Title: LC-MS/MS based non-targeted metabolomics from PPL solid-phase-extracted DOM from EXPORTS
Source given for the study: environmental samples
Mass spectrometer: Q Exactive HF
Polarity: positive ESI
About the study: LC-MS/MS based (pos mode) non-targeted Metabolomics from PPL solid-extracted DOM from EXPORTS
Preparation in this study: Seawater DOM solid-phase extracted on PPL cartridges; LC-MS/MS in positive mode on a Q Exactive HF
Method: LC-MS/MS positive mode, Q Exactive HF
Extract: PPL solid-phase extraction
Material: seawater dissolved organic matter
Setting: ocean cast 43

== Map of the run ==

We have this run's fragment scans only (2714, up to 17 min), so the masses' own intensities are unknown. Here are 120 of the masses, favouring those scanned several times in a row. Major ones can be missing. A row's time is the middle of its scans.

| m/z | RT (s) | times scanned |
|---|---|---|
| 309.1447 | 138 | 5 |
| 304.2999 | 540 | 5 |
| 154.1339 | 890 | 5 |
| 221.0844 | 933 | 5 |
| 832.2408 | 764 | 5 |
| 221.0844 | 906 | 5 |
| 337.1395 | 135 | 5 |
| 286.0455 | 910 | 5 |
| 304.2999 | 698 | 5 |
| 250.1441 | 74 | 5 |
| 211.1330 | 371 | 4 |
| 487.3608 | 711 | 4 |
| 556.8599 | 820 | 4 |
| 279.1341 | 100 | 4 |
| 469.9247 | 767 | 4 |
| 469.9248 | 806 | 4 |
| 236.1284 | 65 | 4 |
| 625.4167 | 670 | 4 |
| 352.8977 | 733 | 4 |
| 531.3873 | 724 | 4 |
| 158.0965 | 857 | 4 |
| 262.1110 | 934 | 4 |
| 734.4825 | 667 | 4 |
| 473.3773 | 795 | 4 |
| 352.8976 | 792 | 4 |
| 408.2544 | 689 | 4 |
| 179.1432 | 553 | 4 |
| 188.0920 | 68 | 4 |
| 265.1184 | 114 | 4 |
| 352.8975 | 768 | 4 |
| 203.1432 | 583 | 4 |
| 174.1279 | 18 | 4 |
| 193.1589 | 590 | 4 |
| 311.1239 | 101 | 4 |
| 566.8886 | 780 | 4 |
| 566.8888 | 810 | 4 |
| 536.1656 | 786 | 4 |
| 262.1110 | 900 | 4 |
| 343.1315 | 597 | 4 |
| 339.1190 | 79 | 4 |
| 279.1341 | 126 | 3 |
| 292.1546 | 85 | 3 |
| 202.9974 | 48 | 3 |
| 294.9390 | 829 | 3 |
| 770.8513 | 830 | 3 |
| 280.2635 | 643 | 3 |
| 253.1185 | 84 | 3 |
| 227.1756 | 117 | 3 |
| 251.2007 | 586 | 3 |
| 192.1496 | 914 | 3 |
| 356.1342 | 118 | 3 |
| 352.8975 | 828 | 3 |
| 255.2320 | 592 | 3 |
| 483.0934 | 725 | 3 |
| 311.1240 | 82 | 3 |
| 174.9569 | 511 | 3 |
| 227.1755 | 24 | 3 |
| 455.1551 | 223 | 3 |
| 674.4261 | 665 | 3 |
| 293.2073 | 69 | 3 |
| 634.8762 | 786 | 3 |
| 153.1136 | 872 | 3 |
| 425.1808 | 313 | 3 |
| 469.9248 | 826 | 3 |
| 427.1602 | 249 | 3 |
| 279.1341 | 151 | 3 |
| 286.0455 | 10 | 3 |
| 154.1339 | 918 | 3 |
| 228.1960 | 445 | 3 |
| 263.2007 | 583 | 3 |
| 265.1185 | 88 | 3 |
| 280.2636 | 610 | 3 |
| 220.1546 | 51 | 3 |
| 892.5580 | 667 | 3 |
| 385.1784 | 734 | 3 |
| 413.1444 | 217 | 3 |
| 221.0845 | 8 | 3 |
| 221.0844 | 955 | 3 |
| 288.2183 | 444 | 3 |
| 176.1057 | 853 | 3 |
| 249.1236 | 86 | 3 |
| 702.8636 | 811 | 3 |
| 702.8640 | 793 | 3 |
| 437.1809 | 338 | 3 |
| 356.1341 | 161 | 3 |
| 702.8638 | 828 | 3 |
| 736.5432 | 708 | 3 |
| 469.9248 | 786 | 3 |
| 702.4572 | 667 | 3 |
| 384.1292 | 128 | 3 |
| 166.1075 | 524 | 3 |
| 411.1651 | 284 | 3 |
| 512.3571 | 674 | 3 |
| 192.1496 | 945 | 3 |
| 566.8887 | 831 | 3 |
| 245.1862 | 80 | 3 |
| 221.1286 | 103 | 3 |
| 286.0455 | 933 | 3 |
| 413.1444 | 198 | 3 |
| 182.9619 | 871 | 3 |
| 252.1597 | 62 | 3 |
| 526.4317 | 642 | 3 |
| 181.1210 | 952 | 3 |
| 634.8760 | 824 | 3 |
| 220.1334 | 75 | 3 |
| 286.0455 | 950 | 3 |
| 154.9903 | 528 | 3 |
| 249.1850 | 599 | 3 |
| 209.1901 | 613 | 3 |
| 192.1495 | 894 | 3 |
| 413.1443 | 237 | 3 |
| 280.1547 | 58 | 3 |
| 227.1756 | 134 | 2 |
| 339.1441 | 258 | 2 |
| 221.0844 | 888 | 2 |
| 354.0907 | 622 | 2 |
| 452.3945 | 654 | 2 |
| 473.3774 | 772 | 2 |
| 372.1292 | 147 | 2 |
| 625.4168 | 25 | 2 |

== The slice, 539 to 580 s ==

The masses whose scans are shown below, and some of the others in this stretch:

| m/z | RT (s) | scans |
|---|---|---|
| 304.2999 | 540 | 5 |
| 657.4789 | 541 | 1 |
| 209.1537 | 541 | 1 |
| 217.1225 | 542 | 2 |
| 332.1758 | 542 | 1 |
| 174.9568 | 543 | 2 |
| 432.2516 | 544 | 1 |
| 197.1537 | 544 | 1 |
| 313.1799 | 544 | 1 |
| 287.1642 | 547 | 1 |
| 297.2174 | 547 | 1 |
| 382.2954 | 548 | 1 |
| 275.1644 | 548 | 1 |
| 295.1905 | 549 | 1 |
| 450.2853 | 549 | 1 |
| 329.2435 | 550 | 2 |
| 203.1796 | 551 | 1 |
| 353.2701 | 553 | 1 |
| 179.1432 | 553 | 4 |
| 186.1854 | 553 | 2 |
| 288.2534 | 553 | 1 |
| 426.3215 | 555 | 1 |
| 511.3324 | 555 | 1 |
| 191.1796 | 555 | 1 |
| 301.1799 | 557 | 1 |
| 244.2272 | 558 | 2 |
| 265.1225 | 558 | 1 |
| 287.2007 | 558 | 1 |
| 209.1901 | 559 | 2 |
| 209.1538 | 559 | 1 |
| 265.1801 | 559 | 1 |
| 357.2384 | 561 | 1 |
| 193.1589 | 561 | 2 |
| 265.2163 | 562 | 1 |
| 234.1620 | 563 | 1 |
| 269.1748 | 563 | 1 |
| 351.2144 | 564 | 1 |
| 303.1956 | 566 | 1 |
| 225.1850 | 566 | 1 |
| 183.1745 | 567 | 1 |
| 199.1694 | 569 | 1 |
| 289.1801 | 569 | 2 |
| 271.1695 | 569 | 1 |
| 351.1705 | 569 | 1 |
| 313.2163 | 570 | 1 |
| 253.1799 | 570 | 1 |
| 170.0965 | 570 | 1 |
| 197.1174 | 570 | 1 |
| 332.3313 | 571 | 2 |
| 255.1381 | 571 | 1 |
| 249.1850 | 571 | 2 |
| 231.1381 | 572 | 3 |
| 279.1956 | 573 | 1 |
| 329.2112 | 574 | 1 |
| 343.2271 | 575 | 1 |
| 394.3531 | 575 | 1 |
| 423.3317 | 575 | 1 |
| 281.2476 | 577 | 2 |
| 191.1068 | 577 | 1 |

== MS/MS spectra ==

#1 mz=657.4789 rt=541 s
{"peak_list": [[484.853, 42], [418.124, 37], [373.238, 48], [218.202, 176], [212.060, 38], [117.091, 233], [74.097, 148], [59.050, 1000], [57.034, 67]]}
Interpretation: PPG (11), CC(O)COC(C)COC(C)COC(C)COC(C)COC(C)COC(C)COC(C)COC(C)COC(C)COC(C)CO; C33H68O12, [M+H]+. No standard was run. Estimated probability 0.95. Class: Organooxygen compounds.
Possible structures for C33H68O12 [M+H]+ (probability): PPG (11), CC(O)COC(C)COC(C)COC(C)COC(C)COC(C)COC(C)COC(C)COC(C)COC(C)COC(C)CO 95%; something else 5%

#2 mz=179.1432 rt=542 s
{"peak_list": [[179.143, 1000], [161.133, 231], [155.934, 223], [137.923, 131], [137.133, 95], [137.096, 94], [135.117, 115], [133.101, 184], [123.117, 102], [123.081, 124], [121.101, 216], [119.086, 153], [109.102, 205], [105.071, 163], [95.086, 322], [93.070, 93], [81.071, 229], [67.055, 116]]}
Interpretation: Ion formula C12H19O+; adduct and structure open. Estimated probability 1.00.

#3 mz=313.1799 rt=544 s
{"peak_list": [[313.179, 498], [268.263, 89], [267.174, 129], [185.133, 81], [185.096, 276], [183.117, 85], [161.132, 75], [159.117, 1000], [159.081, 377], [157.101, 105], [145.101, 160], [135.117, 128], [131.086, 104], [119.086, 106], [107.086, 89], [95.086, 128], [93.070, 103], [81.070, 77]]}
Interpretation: Ion formula C20H25O3+; adduct and structure open. Estimated probability 1.00.

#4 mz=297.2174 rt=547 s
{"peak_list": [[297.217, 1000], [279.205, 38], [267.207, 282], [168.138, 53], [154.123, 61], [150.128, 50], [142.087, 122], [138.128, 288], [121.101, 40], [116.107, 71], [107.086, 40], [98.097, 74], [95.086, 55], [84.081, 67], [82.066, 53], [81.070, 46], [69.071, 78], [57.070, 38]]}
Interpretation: Ion formula C16H29N2O3+; adduct and structure open. Estimated probability 0.95.

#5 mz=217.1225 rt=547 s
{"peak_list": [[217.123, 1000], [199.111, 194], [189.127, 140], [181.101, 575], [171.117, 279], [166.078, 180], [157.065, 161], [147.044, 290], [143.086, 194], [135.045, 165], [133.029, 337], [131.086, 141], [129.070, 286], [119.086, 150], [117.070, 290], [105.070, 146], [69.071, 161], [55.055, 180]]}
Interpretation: Ion formula C14H17O2+; adduct and structure open. Estimated probability 1.00.

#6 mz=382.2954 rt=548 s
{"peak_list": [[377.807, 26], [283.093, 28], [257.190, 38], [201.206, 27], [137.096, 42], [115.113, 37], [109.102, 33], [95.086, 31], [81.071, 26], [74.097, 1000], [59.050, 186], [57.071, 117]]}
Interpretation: Ion formula C22H40NO4+; adduct and structure open. Estimated probability 0.98.

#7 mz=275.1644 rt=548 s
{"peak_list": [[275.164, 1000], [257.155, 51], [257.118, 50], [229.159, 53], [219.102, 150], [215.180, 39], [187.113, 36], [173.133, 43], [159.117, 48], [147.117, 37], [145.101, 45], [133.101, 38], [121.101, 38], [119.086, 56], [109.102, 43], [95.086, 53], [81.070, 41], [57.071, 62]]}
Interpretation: Ion formula C17H23O3+; adduct and structure open. Estimated probability 0.99.

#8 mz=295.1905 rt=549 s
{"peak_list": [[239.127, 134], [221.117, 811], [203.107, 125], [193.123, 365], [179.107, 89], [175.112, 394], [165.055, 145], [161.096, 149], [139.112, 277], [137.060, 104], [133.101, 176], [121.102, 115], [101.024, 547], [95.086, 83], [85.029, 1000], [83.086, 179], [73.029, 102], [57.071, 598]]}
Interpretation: Ion formula C17H27O4+; adduct and structure open. Estimated probability 1.00.

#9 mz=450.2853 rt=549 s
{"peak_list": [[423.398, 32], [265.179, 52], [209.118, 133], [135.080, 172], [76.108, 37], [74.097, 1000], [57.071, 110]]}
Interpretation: Best ion formula, uncertain: C25H40NO6+. Estimated probability 0.72.

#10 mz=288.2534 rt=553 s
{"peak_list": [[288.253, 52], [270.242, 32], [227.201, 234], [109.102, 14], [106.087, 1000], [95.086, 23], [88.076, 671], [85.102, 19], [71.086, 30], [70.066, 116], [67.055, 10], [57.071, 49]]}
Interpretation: Level 2: Lauryl diethanolamide | C16H33NO3 | [M+H]+ | CCCCCCCCCCCC(=O)N(CCO)CCO The spectrum does not place double bonds or branches. (Lipids and lipid-like molecules > Fatty Acyls)

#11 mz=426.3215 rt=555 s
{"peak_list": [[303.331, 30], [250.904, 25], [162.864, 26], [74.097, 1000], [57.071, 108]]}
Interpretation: Best ion formula, uncertain: C24H44NO5+. Estimated probability 0.85.

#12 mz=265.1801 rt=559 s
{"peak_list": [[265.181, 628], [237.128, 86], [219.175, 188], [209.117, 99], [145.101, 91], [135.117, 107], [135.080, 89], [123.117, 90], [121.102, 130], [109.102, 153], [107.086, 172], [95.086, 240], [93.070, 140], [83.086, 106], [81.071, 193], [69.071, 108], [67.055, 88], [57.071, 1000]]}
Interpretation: Ion formula C16H25O3+; adduct and structure open. Estimated probability 1.00.

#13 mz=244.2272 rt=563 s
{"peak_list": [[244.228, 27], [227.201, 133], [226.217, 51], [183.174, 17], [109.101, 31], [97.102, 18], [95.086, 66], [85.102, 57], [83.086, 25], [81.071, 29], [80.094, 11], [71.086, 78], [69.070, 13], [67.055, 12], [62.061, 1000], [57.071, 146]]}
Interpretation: [M+H]+ of C14H29NO2: N-lauroylethanolamine, CCCCCCCCCCCC(=O)NCCO, or an isomer much like it. Estimated probability 0.93. Class: Organonitrogen compounds.

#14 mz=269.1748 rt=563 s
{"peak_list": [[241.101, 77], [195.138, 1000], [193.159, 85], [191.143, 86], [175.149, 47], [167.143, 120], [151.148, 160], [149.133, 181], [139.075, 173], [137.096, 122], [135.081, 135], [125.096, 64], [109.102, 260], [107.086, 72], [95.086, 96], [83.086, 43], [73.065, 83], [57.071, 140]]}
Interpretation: Likely formula C15H24O4 ([M+H]+, ion C15H25O4+). Estimated probability 0.91.

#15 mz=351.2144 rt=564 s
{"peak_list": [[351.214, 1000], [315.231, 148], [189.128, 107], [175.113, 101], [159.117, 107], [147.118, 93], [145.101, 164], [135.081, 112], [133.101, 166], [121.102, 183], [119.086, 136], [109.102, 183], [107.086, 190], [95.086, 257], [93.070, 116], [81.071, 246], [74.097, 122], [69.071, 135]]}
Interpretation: Best ion formula, uncertain: C18H32NaO5+. Another ion of the same compound would help confirm this. Estimated probability 0.63.

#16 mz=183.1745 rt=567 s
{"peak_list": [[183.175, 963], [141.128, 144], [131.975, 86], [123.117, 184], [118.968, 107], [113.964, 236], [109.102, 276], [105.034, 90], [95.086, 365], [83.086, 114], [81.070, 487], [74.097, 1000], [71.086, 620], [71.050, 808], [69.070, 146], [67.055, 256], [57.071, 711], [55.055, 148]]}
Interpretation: Ion formula C12H23O+; adduct and structure open. Estimated probability 1.00.

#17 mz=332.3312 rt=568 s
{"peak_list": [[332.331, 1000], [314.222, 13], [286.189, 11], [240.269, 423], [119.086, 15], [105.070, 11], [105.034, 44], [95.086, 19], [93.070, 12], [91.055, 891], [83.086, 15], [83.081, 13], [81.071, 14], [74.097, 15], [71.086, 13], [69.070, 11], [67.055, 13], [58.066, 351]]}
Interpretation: [M]+ of C23H42N: Benzyl-dimethyl-tetradecylammonium, CCCCCCCCCCCCCC[N+](C)(C)Cc1ccccc1, or an isomer much like it. Estimated probability 0.95. Class: Benzene and substituted derivatives.

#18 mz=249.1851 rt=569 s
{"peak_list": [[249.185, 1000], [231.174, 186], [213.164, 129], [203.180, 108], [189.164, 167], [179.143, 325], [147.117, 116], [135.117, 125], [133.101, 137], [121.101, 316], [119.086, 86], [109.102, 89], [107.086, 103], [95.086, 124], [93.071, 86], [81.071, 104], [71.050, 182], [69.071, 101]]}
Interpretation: Ion formula C16H25O2+; adduct and structure open. Estimated probability 0.99.

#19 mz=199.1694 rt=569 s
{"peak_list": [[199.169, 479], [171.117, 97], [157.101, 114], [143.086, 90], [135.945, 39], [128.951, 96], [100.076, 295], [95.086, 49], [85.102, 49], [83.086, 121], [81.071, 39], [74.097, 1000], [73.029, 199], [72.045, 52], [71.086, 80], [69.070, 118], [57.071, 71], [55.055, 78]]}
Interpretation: Ion formula C12H23O2+; adduct and structure open. Some main peaks are unassigned, so the spectrum may be mixed.

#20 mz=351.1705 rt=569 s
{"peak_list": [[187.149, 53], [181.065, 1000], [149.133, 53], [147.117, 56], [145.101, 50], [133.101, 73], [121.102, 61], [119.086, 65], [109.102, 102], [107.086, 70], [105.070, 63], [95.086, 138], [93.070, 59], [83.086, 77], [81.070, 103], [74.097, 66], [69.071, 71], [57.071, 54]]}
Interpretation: Best ion formula, uncertain: C21H23N2O3+. Estimated probability 0.71.

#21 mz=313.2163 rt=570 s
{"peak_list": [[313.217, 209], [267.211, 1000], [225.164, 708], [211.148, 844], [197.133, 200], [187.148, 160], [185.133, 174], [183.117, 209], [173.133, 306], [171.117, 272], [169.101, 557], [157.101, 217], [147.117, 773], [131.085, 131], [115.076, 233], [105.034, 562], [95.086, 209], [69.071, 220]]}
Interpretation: Ion formula C21H29O2+; adduct and structure open. Estimated probability 1.00. Class: Prenol lipids.

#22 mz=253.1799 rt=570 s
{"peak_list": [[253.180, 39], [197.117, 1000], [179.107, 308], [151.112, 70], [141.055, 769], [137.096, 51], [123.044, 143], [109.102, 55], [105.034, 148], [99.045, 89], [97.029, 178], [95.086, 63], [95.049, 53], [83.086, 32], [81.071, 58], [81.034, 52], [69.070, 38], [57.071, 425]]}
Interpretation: Likely formula C15H24O3 ([M+H]+, ion C15H25O3+). Estimated probability 0.94.
Possible structures for C15H24O3 [M+H]+ (probability): 5,7-ditert-butyl-8-oxabicyclo[3.2.1]octane-3,6-dione, CC(C)(C)C1C(=O)C2(C(C)(C)C)CC(=O)CC1O2 9%; CC(C)(C)CC(=O)C=CC=CC(=O)OC(C)(C)C (in silico) 4%; something else 87%

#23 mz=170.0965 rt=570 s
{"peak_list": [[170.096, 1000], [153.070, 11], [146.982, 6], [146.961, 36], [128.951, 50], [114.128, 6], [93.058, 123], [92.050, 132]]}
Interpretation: Ion formula C12H12N+; adduct and structure open. Estimated probability 1.00. Class: Benzene and substituted derivatives.

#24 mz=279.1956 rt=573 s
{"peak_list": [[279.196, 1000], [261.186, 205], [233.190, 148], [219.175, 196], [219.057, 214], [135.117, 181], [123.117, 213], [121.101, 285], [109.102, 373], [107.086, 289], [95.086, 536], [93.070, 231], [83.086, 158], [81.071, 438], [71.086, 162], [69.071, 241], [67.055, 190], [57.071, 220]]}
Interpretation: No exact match. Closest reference: bempedoic acid, CC(C)(CCCCCC(O)CCCCCC(C)(C)C(=O)O)C(=O)O ([M+H-2H2O]+ 309.2424), shifted by -30.0470 (-C2H6). That gives C17H27O3+. The formula is firmer than the structure.

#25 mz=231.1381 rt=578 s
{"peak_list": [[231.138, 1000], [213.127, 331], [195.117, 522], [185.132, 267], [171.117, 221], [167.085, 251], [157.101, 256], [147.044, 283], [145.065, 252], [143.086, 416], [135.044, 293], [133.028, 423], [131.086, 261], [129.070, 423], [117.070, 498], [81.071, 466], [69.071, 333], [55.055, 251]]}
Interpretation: Ion formula C15H19O2+; adduct and structure open. Estimated probability 1.00.

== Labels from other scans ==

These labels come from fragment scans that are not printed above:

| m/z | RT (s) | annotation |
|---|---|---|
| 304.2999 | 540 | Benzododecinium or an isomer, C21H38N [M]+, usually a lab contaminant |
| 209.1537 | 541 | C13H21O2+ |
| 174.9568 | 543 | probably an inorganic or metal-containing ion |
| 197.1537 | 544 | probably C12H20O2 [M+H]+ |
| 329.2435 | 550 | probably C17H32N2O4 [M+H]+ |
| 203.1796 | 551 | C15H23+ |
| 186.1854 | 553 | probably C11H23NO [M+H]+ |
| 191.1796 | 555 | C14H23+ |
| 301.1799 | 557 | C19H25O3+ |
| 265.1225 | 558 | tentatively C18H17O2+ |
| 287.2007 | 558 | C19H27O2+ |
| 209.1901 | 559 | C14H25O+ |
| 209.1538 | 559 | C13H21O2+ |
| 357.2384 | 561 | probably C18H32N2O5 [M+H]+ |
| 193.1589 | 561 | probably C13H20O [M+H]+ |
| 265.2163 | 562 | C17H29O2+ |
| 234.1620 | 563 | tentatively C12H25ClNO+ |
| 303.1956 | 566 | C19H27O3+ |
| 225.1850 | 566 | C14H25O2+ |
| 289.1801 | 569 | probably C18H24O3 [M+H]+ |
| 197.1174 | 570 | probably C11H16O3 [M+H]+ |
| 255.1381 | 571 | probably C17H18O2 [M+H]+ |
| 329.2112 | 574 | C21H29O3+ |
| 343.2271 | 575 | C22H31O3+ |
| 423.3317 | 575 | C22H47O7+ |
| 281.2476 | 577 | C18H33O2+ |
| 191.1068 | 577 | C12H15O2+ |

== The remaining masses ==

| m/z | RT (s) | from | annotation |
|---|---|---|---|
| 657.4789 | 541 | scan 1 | PPG (11), C33H68O12 [M+H]+, usually a lab contaminant |
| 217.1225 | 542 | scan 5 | C14H17O2+ |
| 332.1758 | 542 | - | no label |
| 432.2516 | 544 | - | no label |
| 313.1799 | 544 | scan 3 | C20H25O3+ |
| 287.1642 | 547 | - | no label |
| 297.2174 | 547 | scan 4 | C16H29N2O3+ |
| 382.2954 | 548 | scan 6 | C22H40NO4+ |
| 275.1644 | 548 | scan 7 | C17H23O3+ |
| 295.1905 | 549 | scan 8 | C17H27O4+ |
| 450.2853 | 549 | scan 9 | tentatively C25H40NO6+ |
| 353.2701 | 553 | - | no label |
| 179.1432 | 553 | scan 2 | C12H19O+ |
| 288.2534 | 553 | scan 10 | putatively Lauryl diethanolamide or an isomer, C16H33NO3 [M+H]+, usually a lab contaminant |
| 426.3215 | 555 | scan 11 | tentatively C24H44NO5+ |
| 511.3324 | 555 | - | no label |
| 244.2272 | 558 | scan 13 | N-lauroylethanolamine or an isomer, C14H29NO2 [M+H]+ |
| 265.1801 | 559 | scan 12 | C16H25O3+ |
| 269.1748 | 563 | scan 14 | probably C15H24O4 [M+H]+ |
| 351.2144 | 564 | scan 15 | tentatively C18H32NaO5+ |
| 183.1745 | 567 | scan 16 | C12H23O+ |
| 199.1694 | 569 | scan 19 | probably C12H23O2+ (the spectrum may be mixed) |
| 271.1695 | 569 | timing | probably [M+H-H2O]+ of the molecule that gives 289.1801 (C18H24O3) |
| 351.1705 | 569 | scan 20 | tentatively C21H23N2O3+ |
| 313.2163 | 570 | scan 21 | C21H29O2+ |
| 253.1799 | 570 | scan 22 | probably C15H24O3 [M+H]+ |
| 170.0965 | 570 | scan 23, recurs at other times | C12H12N+ (perhaps background, or a peak's tail) |
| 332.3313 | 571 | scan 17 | Benzyl-dimethyl-tetradecylammonium or an isomer, C23H42N [M]+, usually a lab contaminant |
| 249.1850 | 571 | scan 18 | C16H25O2+ |
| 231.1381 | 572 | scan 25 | C15H19O2+ |
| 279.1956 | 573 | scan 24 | C17H27O3+ |
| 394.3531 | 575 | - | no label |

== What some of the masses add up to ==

- At 569 s, 2 masses probably come from one molecule, C18H24O3: 289.1801 [M+H]+ and 271.1695 [M+H-H2O]+.